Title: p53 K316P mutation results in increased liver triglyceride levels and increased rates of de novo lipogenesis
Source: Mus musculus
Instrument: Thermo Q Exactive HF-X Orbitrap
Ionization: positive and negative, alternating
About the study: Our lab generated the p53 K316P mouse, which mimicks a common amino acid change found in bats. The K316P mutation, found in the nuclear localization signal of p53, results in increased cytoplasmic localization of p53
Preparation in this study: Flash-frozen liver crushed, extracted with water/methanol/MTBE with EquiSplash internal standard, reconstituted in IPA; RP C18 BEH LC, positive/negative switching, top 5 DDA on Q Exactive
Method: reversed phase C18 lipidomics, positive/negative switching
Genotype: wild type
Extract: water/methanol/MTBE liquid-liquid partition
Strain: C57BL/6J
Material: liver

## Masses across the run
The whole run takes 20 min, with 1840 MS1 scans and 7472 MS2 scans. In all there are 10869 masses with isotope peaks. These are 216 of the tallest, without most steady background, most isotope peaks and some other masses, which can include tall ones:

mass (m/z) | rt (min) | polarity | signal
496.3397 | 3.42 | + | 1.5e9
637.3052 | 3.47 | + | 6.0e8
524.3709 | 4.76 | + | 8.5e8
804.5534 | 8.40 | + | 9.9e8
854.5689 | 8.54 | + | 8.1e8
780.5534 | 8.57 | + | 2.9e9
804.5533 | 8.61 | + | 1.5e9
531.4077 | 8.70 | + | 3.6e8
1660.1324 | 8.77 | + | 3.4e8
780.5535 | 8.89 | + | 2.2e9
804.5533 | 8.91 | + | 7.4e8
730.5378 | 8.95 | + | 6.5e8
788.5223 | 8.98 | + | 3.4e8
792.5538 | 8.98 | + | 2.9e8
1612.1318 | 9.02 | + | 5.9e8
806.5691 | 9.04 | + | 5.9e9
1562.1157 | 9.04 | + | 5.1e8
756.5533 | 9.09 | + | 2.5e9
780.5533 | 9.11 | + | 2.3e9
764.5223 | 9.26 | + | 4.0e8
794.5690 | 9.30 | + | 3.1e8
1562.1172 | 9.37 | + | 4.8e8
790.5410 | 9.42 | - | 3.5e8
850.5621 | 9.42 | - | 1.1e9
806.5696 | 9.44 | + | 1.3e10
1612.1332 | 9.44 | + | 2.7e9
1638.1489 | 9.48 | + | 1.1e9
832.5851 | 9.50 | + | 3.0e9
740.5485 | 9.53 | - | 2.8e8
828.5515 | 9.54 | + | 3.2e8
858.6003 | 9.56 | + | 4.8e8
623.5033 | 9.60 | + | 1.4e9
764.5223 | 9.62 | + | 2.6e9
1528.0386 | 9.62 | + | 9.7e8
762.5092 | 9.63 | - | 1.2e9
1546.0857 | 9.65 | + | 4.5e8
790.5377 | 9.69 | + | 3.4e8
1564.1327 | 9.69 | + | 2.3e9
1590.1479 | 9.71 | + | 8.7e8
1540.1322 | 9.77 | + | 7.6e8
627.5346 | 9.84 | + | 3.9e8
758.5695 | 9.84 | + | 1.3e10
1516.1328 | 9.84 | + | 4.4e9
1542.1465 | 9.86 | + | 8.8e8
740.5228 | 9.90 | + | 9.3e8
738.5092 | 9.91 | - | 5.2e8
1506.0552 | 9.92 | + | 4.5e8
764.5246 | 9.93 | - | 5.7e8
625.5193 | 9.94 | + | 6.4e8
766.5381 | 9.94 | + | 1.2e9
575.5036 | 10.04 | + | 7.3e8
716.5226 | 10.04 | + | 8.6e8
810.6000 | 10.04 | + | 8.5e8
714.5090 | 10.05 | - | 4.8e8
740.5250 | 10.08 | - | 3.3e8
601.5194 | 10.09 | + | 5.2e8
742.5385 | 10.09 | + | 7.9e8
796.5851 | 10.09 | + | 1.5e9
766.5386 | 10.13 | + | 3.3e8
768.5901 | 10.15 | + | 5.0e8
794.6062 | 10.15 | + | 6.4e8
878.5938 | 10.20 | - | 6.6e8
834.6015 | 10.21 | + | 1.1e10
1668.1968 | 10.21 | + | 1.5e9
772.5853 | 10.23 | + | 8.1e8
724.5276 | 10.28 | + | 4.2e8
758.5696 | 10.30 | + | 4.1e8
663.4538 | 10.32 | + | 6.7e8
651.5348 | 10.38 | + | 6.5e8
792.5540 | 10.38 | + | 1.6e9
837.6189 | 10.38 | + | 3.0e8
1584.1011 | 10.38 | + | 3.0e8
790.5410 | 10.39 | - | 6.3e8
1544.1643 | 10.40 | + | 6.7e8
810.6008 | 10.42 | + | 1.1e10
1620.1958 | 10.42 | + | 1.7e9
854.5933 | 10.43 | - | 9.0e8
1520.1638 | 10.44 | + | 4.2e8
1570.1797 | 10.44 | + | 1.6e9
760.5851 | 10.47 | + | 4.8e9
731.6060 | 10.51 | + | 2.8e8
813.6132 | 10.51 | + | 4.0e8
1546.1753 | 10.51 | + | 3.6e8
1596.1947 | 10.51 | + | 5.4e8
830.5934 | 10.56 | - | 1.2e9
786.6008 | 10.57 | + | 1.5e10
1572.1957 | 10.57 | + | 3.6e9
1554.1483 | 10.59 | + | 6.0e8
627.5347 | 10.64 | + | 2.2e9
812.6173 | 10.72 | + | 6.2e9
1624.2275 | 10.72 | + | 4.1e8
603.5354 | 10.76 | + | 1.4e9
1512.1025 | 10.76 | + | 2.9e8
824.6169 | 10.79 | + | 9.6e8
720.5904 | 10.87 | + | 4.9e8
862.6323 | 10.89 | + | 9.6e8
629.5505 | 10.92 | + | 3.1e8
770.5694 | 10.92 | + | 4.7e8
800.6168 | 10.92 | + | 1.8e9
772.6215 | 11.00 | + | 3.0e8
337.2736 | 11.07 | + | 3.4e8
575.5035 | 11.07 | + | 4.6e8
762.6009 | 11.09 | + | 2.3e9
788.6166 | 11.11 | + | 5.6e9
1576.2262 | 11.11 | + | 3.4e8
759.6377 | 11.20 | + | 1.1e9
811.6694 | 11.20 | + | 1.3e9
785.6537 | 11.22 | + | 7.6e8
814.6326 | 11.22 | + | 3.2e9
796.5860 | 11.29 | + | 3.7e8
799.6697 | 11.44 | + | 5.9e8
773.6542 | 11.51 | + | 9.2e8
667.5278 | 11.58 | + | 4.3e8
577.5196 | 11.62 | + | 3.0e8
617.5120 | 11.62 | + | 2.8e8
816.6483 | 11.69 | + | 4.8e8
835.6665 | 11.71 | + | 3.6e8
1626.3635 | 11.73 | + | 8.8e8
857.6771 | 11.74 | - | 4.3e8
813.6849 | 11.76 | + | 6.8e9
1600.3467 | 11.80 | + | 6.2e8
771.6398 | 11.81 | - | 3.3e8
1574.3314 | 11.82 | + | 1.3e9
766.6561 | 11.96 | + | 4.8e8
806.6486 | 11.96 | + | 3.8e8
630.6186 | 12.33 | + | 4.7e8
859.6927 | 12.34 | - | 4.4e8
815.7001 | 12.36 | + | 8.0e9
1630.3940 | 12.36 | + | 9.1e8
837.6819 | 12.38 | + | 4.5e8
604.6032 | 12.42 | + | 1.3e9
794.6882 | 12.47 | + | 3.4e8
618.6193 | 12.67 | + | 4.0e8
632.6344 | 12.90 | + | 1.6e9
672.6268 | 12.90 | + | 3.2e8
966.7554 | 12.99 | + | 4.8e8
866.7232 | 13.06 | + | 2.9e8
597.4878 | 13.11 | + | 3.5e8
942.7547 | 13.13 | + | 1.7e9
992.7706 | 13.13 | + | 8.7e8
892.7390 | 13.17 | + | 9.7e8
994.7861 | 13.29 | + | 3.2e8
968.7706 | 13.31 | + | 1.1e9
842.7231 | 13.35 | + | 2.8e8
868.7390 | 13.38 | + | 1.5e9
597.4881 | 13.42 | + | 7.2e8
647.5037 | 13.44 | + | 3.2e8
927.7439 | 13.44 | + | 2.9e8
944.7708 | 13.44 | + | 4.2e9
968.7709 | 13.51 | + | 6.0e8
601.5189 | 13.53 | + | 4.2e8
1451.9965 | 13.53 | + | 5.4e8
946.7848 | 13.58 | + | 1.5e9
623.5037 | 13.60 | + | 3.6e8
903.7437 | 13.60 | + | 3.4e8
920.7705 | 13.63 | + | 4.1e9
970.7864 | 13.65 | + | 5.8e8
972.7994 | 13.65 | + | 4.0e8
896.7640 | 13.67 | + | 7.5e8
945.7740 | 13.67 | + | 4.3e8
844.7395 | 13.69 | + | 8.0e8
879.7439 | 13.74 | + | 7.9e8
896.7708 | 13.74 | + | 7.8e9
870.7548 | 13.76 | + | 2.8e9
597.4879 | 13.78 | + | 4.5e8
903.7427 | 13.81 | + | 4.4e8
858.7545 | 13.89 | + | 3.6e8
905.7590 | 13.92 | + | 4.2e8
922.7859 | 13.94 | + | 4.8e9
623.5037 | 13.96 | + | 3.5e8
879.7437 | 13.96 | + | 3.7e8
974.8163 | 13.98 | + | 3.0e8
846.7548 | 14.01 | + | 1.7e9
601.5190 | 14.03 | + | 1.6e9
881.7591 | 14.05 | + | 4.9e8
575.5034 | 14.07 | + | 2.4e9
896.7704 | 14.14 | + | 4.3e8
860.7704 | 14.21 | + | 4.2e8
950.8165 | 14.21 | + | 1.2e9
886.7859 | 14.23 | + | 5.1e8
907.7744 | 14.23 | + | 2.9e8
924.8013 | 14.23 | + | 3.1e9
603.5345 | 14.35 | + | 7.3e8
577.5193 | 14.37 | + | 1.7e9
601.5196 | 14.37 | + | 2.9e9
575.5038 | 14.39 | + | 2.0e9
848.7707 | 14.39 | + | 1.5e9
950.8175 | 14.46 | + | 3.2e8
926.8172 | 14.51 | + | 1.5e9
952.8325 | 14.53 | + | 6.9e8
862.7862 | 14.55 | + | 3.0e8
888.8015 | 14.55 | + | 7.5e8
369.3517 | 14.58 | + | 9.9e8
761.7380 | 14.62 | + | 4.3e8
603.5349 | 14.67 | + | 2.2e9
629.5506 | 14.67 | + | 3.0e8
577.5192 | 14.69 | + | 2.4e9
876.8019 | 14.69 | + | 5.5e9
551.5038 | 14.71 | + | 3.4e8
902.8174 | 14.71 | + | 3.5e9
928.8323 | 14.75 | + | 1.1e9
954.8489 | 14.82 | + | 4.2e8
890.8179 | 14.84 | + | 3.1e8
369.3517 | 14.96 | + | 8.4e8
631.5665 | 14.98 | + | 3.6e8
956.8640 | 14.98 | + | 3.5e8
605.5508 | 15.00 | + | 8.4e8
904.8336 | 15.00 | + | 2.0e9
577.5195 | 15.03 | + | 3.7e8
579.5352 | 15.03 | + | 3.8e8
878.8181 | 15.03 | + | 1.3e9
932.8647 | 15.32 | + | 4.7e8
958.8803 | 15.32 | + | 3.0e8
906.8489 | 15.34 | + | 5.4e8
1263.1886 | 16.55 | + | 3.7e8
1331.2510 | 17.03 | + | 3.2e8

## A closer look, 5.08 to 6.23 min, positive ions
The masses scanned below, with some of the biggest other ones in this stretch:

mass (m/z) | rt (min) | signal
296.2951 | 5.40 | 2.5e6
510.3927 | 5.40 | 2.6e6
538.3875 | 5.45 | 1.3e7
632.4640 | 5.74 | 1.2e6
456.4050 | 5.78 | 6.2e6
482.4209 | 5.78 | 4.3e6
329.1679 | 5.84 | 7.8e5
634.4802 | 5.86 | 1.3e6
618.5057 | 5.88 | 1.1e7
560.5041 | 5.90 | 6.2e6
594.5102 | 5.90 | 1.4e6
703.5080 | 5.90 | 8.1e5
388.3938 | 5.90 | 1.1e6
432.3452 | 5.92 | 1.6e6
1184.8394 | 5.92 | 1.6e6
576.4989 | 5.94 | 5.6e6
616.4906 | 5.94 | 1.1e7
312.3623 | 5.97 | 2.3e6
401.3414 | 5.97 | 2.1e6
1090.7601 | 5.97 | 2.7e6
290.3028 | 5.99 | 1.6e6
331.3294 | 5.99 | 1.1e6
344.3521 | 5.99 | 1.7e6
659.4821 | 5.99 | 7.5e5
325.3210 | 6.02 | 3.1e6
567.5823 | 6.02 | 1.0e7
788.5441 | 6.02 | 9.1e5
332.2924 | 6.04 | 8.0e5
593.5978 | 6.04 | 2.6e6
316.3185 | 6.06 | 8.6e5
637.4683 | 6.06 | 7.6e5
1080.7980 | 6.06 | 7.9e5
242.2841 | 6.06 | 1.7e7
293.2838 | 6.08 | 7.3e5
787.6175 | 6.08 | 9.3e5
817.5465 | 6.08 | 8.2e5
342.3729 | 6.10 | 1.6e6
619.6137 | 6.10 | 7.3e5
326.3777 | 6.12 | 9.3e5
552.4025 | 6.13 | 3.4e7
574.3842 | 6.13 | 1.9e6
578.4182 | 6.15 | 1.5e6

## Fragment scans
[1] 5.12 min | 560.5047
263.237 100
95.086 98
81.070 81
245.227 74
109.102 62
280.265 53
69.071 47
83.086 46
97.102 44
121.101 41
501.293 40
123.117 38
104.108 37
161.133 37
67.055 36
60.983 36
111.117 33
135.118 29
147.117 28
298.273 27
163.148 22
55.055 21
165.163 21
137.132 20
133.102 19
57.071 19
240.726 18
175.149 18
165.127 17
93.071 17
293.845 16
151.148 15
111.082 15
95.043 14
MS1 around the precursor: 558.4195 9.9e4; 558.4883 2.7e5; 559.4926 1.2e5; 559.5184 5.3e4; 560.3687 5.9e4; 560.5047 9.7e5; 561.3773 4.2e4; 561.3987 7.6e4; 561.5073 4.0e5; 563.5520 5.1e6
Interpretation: Ion formula C36H66NO3+; adduct and structure open. (p = 0.94).
Fragment ions: 55.055 = C4H7+; 57.071 = C4H9+; 67.055 = C5H7+; 69.071 = C5H9+; 81.070 = C6H9+; 83.086 = C6H11+; 93.071 = C7H9+; 95.086 = C7H11+; 97.102 = C7H13+; 104.108 = C5H14NO+; 109.102 = C8H13+; 111.082 = C7H11O+; 111.117 = C8H15+; 121.101 = C9H13+; 123.117 = C9H15+; 133.102 = C10H13+; 135.118 = C10H15+; 137.132 = C10H17+; 147.117 = C11H15+; 161.133 = C12H17+; 163.148 = C12H19+; 165.127 = C11H17O+; 165.163 = C12H21+; 175.149 = C13H19+; 245.227 = C18H29+; 263.237 = C18H31O+; 280.265 = C18H34NO+

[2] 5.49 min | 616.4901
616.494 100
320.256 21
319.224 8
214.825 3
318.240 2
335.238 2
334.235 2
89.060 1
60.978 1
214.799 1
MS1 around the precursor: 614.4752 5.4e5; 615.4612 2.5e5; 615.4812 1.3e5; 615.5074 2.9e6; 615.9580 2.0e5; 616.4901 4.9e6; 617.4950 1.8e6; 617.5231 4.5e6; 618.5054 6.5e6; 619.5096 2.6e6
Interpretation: Low-mass fragments fit 89.060 C4H9O2+. Formula candidates: C33H66N3O7+, score 0.15.

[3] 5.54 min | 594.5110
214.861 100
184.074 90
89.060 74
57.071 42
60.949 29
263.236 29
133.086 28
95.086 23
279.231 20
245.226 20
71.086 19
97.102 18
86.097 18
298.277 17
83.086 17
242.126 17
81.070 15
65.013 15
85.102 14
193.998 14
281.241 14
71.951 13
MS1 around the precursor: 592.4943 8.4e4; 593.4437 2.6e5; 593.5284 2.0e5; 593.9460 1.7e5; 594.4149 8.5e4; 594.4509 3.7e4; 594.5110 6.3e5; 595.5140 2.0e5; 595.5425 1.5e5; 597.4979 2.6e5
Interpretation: Low-mass fragments fit 97.102 C7H13+, 95.086 C7H11+, 89.060 C4H9O2+, 86.097 C5H12N+, 85.102 C6H13+, 83.086 C6H11+, 81.070 C6H9+, 71.086 C5H11+, 57.071 C4H9+. Often a marker: 89.060 (polyethylene glycol unit); isomers are possible.

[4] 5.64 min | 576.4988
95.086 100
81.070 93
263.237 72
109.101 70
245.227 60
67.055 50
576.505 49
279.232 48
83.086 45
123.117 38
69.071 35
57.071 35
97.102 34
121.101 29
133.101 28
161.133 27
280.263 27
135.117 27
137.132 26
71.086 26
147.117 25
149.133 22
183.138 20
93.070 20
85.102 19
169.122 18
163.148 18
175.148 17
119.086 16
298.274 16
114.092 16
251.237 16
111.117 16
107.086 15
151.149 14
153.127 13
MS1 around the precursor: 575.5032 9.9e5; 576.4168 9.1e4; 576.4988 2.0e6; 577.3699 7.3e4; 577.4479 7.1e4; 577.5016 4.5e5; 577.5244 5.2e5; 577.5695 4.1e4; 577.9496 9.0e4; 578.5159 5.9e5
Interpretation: Tentative composition C36H66NO4+. (p = 0.56).
Candidates for C36H62O4 [M+NH4]+, with the chance of each: 14% CCCCCC=CCC=CCCCCCCCC(=O)OC(CCCCCCC=CCC=CCCCCC)C(=O)O; 86% none of these
Fragment ions: 57.071 = C4H9+; 67.055 = C5H7+; 69.071 = C5H9+; 71.086 = C5H11+; 81.070 = C6H9+; 83.086 = C6H11+; 85.102 = C6H13+; 93.070 = C7H9+; 95.086 = C7H11+; 97.102 = C7H13+; 107.086 = C8H11+; 109.101 = C8H13+; 111.117 = C8H15+; 119.086 = C9H11+; 121.101 = C9H13+; 123.117 = C9H15+; 133.101 = C10H13+; 135.117 = C10H15+; 137.132 = C10H17+; 147.117 = C11H15+; 149.133 = C11H17+; 151.149 = C11H19+; 153.127 = C10H17O+; 161.133 = C12H17+; 163.148 = C12H19+; 169.122 = C10H17O2+; 175.148 = C13H19+; 183.138 = C11H19O2+; 245.227 = C18H29+; 279.232 = C18H31O2+; 298.274 = C18H36NO2+; 576.505 = C36H66NO4+ precursor

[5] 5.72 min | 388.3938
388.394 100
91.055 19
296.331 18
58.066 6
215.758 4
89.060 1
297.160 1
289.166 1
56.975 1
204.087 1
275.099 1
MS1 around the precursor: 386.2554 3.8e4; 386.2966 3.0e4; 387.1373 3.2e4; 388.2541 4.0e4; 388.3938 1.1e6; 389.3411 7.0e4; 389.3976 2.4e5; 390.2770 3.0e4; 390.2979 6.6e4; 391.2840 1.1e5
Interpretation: N-Benzyldimethylstearyl ammonium, CCCCCCCCCCCCCCCCCC[N+](C)(C)Cc1ccccc1 or a close isomer (C27H50N, [M]+). (p = 0.95). Class: Benzene and substituted derivatives.
Fragment ions: 58.066 = C3H8N+; 91.055 = C7H7+; 296.331 = C20H42N+ (C7H8 lost); 388.394 = C27H50N+ precursor

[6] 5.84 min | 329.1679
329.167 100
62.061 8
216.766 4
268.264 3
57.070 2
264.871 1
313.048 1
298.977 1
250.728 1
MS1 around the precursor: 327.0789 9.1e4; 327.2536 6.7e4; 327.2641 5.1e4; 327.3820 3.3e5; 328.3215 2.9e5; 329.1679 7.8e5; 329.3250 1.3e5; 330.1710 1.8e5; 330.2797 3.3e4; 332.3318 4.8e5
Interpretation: Low-mass fragments fit 62.061 C2H8NO+, 57.070 C4H9+.

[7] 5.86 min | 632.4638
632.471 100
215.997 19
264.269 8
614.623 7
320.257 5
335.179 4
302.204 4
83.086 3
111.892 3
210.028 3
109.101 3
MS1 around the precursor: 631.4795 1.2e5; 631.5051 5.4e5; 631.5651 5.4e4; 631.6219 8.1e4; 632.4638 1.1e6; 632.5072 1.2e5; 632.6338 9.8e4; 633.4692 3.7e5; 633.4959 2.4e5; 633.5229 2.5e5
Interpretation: Low-mass fragments fit 109.101 C8H13+, 83.086 C6H11+.

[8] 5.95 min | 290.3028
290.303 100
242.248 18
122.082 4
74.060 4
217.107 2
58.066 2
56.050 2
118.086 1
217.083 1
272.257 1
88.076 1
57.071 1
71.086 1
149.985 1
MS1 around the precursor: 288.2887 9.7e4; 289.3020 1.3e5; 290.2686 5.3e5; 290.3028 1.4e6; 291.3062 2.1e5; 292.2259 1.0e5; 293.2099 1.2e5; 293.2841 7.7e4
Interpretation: Low-mass fragments fit 88.076 C4H10NO+, 74.060 C3H8NO+, 58.066 C3H8N+, 57.071 C4H9+, 56.050 C3H6N+.

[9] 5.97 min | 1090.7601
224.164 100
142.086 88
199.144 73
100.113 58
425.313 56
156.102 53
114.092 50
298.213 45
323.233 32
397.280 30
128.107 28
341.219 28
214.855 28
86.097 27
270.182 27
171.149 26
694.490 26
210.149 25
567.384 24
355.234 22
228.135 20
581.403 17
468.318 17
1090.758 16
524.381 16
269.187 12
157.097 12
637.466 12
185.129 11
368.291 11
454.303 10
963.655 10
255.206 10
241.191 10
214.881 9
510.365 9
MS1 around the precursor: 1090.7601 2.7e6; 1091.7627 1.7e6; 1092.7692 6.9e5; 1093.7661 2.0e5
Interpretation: C55H100N11O11+; most likely C55H99N11O11 as [M+H]+. No structure assigned. (p = 0.78).
Candidates for C55H99N11O11 [M+H]+, with the chance of each: 17% CCC1NC(=O)CN(C)C(=O)C(C(C)C)N(C)C(=O)C(CC(C)C)N(C)C(=O)C(CC(C)C)N(C)C(=O)C(C)NC(=O)C(C)NC(=O)C(CC(C)C)N(C)C(=O)C(C(C)C)NC(=O)C(CC(C)C)N(C)C(=O)CN(C)C1=O; 83% none of these
Fragment ions: 86.097 = C5H12N+; 100.113 = C6H14N+; 114.092 = C6H12NO+; 128.107 = C7H14NO+; 142.086 = C7H12NO2+; 156.102 = C8H14NO2+; 157.097 = C7H13N2O2+; 171.149 = C9H19N2O+; 185.129 = C9H17N2O2+; 199.144 = C10H19N2O2+; 210.149 = C12H20NO2+; 224.164 = C11H20N4O+•; 228.135 = C10H18N3O3+; 255.206 = C10H23N8+; 269.187 = C14H25N2O3+; 270.182 = C13H24N3O3+; 368.291 = C20H38N3O3+; 1090.758 = C55H100N11O11+ precursor

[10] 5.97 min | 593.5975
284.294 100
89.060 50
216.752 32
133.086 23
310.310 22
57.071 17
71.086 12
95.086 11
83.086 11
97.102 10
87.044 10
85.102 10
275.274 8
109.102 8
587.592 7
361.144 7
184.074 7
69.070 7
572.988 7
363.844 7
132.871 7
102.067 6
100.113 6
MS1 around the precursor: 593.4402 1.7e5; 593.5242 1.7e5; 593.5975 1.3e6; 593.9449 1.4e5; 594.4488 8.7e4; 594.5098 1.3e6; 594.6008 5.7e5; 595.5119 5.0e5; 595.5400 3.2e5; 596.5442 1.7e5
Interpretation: Tentative composition C38H77N2O2+.

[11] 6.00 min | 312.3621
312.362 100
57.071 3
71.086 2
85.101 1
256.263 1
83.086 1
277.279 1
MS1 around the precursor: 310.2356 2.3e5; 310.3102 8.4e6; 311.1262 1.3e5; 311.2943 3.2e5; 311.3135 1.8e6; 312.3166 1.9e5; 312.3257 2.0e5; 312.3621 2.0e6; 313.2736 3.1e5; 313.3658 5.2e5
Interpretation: Tentative composition C21H46N+. (p = 0.73).
Fragment ions: 57.071 = C4H9+; 71.086 = C5H11+; 83.086 = C6H11+; 85.101 = C6H13+; 312.362 = C21H46N+ precursor

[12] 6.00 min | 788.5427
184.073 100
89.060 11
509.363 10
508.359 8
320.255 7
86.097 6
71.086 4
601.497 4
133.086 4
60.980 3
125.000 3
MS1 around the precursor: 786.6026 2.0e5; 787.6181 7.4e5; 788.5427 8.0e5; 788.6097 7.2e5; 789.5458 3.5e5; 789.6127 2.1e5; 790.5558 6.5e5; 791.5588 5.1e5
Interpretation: Probably PS 36:2, C42H78NO10P, as [M+H]+. (p = 0.81).
Fragment ions: 86.097 = C5H12N+; 184.073 = C5H15NO4P+; 509.363 = C26H54O7P+

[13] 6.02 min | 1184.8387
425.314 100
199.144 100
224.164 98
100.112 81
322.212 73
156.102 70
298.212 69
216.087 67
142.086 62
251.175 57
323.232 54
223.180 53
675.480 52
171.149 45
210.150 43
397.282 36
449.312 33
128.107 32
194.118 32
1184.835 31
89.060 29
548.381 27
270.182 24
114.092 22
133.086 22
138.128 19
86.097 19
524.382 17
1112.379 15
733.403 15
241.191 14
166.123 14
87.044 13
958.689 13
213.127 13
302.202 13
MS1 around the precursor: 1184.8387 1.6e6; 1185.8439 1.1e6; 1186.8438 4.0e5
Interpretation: [M+H]+ of C62H109N11O11; a weak lead is CC=CCC(C)C=C1C(=O)NC(CC)C(=O)N(C)CC(=O)N(C)C(CC(C)C)C(=O)NC(C(C)C)C(=O)N(C)C(CC(C)C)C(=O)NC(C)C(=O)NC(C)C(=O)N(C)C(CC(C)C)C(=O)N(C)C(CC(C)C)C(=O)N(C)C(C(C)C)C(=O)N1C or something close to it. (p = 0.52).
Candidates, with the chance of each: 21% CC=CCC(C)C=C1C(=O)NC(CC)C(=O)N(C)CC(=O)N(C)C(CC(C)C)C(=O)NC(C(C)C)C(=O)N(C)C(CC(C)C)C(=O)NC(C)C(=O)NC(C)C(=O)N(C)C(CC(C)C)C(=O)N(C)C(CC(C)C)C(=O)N(C)C(C(C)C)C(=O)N1C as [M+H]+; 5% CC=CCC(C)C1CC(C)C2C(=O)N(C)C1C(=O)NC(CC)C(=O)N(C)CC(=O)N(C)C(CC(C)C)C(=O)NC(C(C)C)C(=O)N(C)C(CC(C)C)C(=O)NC(C)C(=O)NC(C)C(=O)N(C)C(CC(C)C)C(=O)N(C)C(CC(C)C)C(=O)N2C as [M+H]+; 3% Isocyclosporin A, CC=CCC(C)C1OC(=O)C(C(C)C)N(C)C(=O)C(CC(C)C)N(C)C(=O)C(CC(C)C)N(C)C(=O)C(C)NC(=O)C(C)NC(=O)C(CC(C)C)N(C)C(=O)C(C(C)C)NC(=O)C(CC(C)C)N(C)C(=O)CN(C)C(=O)C(CC)NC(=O)C1NC as [M+H-H2O]+; 71% none of these
Fragment ions: 86.097 = C5H12N+; 87.044 = C4H7O2+; 100.112 = C6H14N+; 114.092 = C6H12NO+; 128.107 = C7H14NO+; 138.128 = C9H16N+; 142.086 = C7H12NO2+; 156.102 = C8H14NO2+; 166.123 = C10H16NO+; 171.149 = C9H19N2O+; 194.118 = C11H16NO2+; 199.144 = C10H19N2O2+; 210.150 = C12H20NO2+; 213.127 = C13H15N3+•; 216.087 = C9H14NO5+; 223.180 = C11H21N5+•; 224.164 = C11H20N4O+•; 251.175 = C12H21N5O+•; 270.182 = C13H24N3O3+; 298.212 = C13H26N6O2+•; 322.212 = C15H26N6O2+•; 323.232 = C14H27N8O+; 1184.835 = C62H110N11O11+ precursor

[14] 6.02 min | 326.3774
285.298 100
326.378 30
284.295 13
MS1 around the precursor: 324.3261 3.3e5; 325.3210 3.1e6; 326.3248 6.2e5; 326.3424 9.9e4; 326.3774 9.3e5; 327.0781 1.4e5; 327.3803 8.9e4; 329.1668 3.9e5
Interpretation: Tentative composition C22H48N+. Some main peaks are unassigned, so the spectrum may be mixed.

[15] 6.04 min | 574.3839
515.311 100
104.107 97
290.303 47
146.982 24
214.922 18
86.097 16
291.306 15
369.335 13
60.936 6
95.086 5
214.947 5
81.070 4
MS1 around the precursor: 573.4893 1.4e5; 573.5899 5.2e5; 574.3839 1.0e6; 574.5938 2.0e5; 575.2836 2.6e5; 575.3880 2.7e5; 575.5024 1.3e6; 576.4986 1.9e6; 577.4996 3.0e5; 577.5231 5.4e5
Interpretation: Tentative composition C28H58NNaO7P+.

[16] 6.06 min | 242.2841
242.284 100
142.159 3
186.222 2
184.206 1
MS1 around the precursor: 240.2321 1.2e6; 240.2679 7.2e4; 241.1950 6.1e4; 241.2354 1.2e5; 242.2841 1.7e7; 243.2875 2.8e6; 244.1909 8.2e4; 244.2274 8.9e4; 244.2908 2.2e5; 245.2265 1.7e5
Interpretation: [M]+ of C16H36N; probably Tetrabutylammonium, CCCC[N+](CCCC)(CCCC)CCCC or a near isomer. (p = 0.88). Class: Organonitrogen compounds.
Candidates for C16H36N [M]+, with the chance of each: 48% Tetrabutylammonium, CCCC[N+](CCCC)(CCCC)CCCC; 52% none of these
Fragment ions: 142.159 = C9H20N+; 184.206 = C12H26N+ (C4H10 lost); 186.222 = C12H28N+ (C4H8 lost); 242.284 = C16H36N+ precursor

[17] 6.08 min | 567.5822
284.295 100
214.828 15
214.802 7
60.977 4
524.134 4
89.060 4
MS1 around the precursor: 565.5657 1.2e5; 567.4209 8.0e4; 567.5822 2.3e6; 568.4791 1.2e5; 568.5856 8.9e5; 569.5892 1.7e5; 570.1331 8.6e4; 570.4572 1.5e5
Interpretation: Tentative composition C36H75N2O2+. A better scan would help confirm this.

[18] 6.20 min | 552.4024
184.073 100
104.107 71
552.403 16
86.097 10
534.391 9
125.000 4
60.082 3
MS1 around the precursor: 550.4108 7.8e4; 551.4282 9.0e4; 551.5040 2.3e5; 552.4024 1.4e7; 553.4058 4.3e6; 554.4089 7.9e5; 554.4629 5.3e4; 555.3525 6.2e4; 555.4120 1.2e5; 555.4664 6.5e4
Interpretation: Fragments are those of a lysophosphatidylcholine. Mass fits LPC 20:0, C28H58NO7P, as [M+H]+.
Fragment ions: 86.097 = C5H12N+; 104.107 = C5H14NO+; 184.073 = C5H15NO4P+; 552.403 = C28H59NO7P+ precursor

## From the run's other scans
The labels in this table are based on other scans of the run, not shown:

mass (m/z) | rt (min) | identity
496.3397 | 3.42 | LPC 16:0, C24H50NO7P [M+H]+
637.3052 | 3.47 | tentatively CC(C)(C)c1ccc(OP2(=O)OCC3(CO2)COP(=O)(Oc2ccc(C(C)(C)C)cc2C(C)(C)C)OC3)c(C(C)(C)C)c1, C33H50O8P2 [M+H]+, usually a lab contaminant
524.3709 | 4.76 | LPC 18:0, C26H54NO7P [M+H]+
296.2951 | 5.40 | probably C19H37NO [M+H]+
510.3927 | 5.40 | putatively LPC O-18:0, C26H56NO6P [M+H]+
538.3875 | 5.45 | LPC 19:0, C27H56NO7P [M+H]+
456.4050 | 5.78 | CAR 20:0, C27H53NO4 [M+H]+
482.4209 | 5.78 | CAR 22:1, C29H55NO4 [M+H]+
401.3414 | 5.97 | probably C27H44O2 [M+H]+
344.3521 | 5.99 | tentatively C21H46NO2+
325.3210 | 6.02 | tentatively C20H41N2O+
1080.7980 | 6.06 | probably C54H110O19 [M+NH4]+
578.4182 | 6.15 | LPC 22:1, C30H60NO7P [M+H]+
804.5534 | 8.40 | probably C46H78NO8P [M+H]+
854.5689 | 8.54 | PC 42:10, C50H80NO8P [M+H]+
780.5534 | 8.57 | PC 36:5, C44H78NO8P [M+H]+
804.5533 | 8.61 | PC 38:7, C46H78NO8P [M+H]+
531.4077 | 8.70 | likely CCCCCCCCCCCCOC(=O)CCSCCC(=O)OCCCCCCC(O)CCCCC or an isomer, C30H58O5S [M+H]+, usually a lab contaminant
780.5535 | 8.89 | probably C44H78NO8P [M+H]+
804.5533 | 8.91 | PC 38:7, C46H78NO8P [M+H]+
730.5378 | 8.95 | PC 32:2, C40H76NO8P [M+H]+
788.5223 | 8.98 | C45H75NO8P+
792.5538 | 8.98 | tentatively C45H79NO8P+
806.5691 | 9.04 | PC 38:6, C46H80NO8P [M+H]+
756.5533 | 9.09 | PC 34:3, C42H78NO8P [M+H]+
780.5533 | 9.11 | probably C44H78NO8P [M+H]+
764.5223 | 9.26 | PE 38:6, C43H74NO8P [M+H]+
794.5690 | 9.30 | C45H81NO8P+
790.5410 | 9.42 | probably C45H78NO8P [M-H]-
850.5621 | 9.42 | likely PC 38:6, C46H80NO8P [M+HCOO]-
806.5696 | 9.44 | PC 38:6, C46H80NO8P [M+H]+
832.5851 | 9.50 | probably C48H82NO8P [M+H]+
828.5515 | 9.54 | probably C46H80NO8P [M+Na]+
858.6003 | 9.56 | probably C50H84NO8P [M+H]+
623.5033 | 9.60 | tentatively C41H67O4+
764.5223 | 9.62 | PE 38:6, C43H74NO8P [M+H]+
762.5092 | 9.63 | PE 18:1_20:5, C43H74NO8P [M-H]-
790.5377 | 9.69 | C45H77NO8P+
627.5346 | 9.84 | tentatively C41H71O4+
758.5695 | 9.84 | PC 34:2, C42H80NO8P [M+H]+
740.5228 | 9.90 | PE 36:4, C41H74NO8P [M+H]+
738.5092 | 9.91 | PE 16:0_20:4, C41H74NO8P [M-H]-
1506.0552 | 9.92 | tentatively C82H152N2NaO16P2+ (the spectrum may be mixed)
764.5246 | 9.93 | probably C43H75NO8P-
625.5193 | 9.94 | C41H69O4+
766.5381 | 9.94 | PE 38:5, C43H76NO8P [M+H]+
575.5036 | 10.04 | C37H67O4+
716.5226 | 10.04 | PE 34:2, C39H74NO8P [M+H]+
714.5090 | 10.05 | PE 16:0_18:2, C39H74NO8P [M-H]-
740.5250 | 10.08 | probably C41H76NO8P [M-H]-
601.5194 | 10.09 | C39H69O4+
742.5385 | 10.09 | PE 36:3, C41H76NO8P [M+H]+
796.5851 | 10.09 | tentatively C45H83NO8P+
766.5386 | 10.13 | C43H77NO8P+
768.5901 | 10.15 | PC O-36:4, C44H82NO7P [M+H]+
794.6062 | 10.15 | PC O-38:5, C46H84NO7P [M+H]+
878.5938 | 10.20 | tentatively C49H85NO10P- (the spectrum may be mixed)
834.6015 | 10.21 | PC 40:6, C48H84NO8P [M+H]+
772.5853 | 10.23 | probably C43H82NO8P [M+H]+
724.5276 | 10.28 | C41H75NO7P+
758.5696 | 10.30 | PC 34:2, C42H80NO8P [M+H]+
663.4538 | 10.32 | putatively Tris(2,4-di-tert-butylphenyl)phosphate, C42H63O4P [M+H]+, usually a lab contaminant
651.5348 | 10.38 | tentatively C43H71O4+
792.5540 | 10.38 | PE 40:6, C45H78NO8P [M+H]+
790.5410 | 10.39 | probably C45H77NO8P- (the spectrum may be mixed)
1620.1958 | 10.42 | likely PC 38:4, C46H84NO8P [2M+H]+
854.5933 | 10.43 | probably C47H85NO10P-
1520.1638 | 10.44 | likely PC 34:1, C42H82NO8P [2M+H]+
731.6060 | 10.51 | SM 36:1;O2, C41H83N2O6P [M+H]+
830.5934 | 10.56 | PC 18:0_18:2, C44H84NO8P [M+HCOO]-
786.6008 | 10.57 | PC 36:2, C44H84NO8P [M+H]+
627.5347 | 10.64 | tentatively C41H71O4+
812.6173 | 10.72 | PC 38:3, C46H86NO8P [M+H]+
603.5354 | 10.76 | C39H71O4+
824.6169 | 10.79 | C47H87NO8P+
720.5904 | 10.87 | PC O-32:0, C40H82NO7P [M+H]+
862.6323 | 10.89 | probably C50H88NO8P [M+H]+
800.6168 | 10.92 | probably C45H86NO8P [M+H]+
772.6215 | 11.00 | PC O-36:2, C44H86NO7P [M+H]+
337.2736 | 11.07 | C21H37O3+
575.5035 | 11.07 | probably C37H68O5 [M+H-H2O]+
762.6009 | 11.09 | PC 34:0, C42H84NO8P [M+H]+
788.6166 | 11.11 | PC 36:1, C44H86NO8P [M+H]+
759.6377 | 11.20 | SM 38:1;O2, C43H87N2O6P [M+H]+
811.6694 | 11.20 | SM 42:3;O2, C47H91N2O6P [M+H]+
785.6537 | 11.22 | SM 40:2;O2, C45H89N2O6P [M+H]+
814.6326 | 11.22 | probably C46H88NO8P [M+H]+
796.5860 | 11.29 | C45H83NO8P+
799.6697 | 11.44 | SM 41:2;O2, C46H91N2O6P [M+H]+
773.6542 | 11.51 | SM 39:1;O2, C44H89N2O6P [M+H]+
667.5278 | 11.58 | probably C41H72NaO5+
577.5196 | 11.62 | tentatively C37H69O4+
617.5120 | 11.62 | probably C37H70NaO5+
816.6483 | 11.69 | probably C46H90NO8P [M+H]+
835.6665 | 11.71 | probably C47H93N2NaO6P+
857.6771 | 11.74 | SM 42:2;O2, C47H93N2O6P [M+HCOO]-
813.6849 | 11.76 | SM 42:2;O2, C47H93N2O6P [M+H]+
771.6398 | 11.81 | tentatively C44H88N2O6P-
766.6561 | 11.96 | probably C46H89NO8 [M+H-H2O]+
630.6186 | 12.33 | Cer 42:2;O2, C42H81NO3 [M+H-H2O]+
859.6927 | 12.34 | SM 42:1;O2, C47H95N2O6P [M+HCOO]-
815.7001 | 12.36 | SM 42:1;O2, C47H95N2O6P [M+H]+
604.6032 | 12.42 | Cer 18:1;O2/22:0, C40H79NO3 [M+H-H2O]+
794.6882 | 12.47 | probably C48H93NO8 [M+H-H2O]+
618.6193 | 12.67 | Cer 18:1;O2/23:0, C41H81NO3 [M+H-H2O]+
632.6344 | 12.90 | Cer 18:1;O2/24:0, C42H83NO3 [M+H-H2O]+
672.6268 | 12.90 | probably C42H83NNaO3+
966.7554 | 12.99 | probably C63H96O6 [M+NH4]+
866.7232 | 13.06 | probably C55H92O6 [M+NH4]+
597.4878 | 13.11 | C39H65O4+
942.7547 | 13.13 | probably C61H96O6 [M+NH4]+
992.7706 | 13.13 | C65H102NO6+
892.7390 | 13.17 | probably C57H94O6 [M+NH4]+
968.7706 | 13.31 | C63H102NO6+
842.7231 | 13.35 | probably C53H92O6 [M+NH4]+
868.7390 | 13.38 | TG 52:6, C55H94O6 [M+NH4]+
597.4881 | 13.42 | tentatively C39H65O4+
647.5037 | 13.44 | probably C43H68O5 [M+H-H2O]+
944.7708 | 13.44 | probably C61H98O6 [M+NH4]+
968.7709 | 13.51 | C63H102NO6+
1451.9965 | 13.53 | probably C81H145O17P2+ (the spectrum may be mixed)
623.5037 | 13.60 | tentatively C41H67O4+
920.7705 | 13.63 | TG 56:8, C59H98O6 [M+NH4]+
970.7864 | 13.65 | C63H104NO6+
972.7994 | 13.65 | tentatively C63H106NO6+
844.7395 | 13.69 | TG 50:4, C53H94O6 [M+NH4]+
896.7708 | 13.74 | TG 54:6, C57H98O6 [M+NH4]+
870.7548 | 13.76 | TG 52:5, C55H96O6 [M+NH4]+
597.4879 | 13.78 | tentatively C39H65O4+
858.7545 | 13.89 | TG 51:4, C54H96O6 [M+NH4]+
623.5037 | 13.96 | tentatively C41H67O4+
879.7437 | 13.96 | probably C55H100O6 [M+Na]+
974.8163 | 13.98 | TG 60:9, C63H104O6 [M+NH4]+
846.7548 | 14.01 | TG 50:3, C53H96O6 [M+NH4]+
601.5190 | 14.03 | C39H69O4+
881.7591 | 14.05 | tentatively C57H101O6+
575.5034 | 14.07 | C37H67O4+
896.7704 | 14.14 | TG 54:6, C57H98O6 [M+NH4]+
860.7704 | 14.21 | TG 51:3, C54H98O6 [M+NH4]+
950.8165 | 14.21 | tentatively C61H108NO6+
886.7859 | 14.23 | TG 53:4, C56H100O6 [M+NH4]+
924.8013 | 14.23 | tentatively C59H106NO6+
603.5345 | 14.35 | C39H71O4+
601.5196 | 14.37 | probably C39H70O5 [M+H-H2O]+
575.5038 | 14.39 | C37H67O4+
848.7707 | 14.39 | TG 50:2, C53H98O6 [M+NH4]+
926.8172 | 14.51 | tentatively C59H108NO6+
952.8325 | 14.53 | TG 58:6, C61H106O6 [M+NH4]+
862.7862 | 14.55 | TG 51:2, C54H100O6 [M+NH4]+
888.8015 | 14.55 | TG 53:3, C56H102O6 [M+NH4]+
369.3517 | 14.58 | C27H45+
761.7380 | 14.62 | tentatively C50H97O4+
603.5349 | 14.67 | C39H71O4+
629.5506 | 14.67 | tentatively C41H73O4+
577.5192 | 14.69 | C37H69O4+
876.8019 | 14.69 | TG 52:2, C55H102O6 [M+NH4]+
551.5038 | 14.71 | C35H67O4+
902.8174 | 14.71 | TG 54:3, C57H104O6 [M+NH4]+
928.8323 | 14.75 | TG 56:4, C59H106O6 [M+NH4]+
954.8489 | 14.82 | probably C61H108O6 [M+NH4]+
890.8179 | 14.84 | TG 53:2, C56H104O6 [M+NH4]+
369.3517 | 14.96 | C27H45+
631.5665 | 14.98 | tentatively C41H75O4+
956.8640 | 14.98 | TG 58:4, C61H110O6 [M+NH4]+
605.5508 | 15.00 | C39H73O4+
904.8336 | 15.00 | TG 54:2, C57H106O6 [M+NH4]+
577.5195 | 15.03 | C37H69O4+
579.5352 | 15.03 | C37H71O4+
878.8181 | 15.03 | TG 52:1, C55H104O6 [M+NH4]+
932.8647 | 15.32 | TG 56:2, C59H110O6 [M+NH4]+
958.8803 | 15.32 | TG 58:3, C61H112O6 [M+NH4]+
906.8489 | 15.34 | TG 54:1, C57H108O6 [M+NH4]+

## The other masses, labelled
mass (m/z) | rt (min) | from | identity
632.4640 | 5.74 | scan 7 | not assigned
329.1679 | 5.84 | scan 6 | not assigned
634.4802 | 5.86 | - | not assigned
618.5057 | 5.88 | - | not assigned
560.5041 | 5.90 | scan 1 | C36H66NO3+
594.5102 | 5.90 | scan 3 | not assigned
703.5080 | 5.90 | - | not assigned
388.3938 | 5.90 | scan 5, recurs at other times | N-Benzyldimethylstearyl ammonium or an isomer, C27H50N [M]+, usually a lab contaminant (perhaps background, or a peak's tail)
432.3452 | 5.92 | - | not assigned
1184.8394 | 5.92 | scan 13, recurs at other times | tentatively CC=CCC(C)C=C1C(=O)NC(CC)C(=O)N(C)CC(=O)N(C)C(CC(C)C)C(=O)NC(C(C)C)C(=O)N(C)C(CC(C)C)C(=O)NC(C)C(=O)NC(C)C(=O)N(C)C(CC(C)C)C(=O)N(C)C(CC(C)C)C(=O)N(C)C(C(C)C)C(=O)N1C or an isomer, C62H109N11O11 [M+H]+ (perhaps background, or a peak's tail)
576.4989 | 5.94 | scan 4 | tentatively C36H66NO4+
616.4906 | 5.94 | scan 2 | not assigned
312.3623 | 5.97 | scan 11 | tentatively C21H46N+
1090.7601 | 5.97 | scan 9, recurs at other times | probably C55H99N11O11 [M+H]+ (perhaps background, or a peak's tail)
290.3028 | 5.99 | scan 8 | not assigned
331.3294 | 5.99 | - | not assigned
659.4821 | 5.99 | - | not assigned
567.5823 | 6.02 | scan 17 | tentatively C36H75N2O2+
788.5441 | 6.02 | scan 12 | likely PS 36:2, C42H78NO10P [M+H]+
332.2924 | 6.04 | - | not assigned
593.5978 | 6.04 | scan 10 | tentatively C38H77N2O2+
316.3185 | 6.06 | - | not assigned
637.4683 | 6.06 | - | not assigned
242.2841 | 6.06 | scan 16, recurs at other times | likely Tetrabutylammonium or an isomer, C16H36N [M]+, usually a lab contaminant (perhaps background, or a peak's tail)
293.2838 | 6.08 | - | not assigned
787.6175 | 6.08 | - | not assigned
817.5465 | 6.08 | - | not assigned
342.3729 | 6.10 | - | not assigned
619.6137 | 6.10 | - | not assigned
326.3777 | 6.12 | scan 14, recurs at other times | tentatively C22H48N+ (the spectrum may be mixed) (perhaps background, or a peak's tail)
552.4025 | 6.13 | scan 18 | LPC 20:0, C28H58NO7P [M+H]+
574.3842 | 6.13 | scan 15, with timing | probably [M+Na]+ of the molecule that gives 552.4025 (LPC 20:0)
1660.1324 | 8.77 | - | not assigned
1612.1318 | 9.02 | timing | probably [2M+H]+ of the molecule that gives 806.5691 (PC 38:6)
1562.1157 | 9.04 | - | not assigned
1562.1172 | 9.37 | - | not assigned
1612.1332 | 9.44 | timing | probably [2M+H]+ of the molecule that gives 806.5696 (PC 38:6)
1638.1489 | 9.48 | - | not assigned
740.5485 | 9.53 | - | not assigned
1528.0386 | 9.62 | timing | probably [2M+H]+ of the molecule that gives 764.5223 (PE 38:6)
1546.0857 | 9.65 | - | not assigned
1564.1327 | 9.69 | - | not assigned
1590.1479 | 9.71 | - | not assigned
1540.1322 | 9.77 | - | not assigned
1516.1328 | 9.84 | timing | probably [2M+H]+ of the molecule that gives 758.5695 (PC 34:2)
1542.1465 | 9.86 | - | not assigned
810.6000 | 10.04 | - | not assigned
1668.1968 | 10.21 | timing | probably [2M+H]+ of the molecule that gives 834.6015 (PC 40:6)
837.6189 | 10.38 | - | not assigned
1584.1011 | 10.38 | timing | probably [2M+H]+ of the molecule that gives 792.5540 (PE 40:6)
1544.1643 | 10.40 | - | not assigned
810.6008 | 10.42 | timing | probably [M+H]+ of the molecule that gives 1620.1958 (likely PC 38:4)
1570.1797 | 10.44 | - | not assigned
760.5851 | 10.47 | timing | probably [M+H]+ of the molecule that gives 1520.1638 (likely PC 34:1)
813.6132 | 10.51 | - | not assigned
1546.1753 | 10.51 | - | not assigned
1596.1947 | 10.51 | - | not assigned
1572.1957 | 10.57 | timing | probably [2M+H]+ of the molecule that gives 786.6008 (PC 36:2)
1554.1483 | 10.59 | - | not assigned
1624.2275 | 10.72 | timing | probably [2M+H]+ of the molecule that gives 812.6173 (PC 38:3)
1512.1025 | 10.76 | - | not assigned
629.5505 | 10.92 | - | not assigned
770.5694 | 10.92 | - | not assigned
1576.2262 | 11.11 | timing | probably [2M+H]+ of the molecule that gives 788.6166 (PC 36:1)
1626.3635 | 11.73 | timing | probably [2M+H]+ of the molecule that gives 813.6849 (SM 42:2;O2)
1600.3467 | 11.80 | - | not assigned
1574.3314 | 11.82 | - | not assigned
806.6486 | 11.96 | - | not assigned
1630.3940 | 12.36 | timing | probably [2M+H]+ of the molecule that gives 815.7001 (SM 42:1;O2)
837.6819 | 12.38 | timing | probably [M+Na]+ of the molecule that gives 815.7001 (SM 42:1;O2)
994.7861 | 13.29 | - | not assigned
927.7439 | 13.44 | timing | probably [M+H]+ of the molecule that gives 944.7708 (C61H98O6)
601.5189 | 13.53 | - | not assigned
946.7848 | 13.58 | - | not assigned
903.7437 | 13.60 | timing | probably [M+H]+ of the molecule that gives 920.7705 (TG 56:8)
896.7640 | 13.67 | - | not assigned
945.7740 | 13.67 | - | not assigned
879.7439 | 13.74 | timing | probably [M+H]+ of the molecule that gives 896.7708 (TG 54:6)
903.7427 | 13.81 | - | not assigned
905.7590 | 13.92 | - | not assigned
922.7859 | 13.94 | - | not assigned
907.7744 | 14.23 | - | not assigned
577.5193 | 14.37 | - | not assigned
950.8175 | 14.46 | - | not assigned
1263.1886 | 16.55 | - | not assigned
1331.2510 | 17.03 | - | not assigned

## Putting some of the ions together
- At 6.13 min, 2 masses probably come from one molecule, LPC 20:0 (C28H58NO7P): 552.4025 [M+H]+ and 574.3842 [M+Na]+.
- At 9.04 min, 2 masses probably come from one molecule, PC 38:6 (C46H80NO8P): 806.5691 [M+H]+ and 1612.1318 [2M+H]+.
- At 9.44 min, 2 masses probably come from one molecule, PC 38:6 (C46H80NO8P): 806.5696 [M+H]+ and 1612.1332 [2M+H]+.
- At 9.62 min, 2 masses probably come from one molecule, PE 38:6 (C43H74NO8P): 764.5223 [M+H]+ and 1528.0386 [2M+H]+.
- At 9.84 min, 2 masses probably come from one molecule, PC 34:2 (C42H80NO8P): 758.5695 [M+H]+ and 1516.1328 [2M+H]+.
- At 10.21 min, 2 masses probably come from one molecule, PC 40:6 (C48H84NO8P): 834.6015 [M+H]+ and 1668.1968 [2M+H]+.
- At 10.38 min, 2 masses probably come from one molecule, PE 40:6 (C45H78NO8P): 792.5540 [M+H]+ and 1584.1011 [2M+H]+.
- At 10.42 min, 2 masses probably come from one molecule, likely PC 38:4 (C46H84NO8P): 1620.1958 [2M+H]+ and 810.6008 [M+H]+.
- At 10.44 min, 2 masses probably come from one molecule, likely PC 34:1 (C42H82NO8P): 1520.1638 [2M+H]+ and 760.5851 [M+H]+.
- At 10.57 min, 2 masses probably come from one molecule, PC 36:2 (C44H84NO8P): 786.6008 [M+H]+ and 1572.1957 [2M+H]+.
- At 10.72 min, 2 masses probably come from one molecule, PC 38:3 (C46H86NO8P): 812.6173 [M+H]+ and 1624.2275 [2M+H]+.
- At 11.11 min, 2 masses probably come from one molecule, PC 36:1 (C44H86NO8P): 788.6166 [M+H]+ and 1576.2262 [2M+H]+.
- At 11.76 min, 2 masses probably come from one molecule, SM 42:2;O2 (C47H93N2O6P): 813.6849 [M+H]+ and 1626.3635 [2M+H]+.
- At 12.36 min, 3 masses probably come from one molecule, SM 42:1;O2 (C47H95N2O6P): 815.7001 [M+H]+, 837.6819 [M+Na]+ and 1630.3940 [2M+H]+.
- At 13.44 min, 2 masses probably come from one molecule, C61H98O6: 944.7708 [M+NH4]+ and 927.7439 [M+H]+.
- At 13.63 min, 2 masses probably come from one molecule, TG 56:8 (C59H98O6): 920.7705 [M+NH4]+ and 903.7437 [M+H]+.
- At 13.74 min, 2 masses probably come from one molecule, TG 54:6 (C57H98O6): 896.7708 [M+NH4]+ and 879.7439 [M+H]+.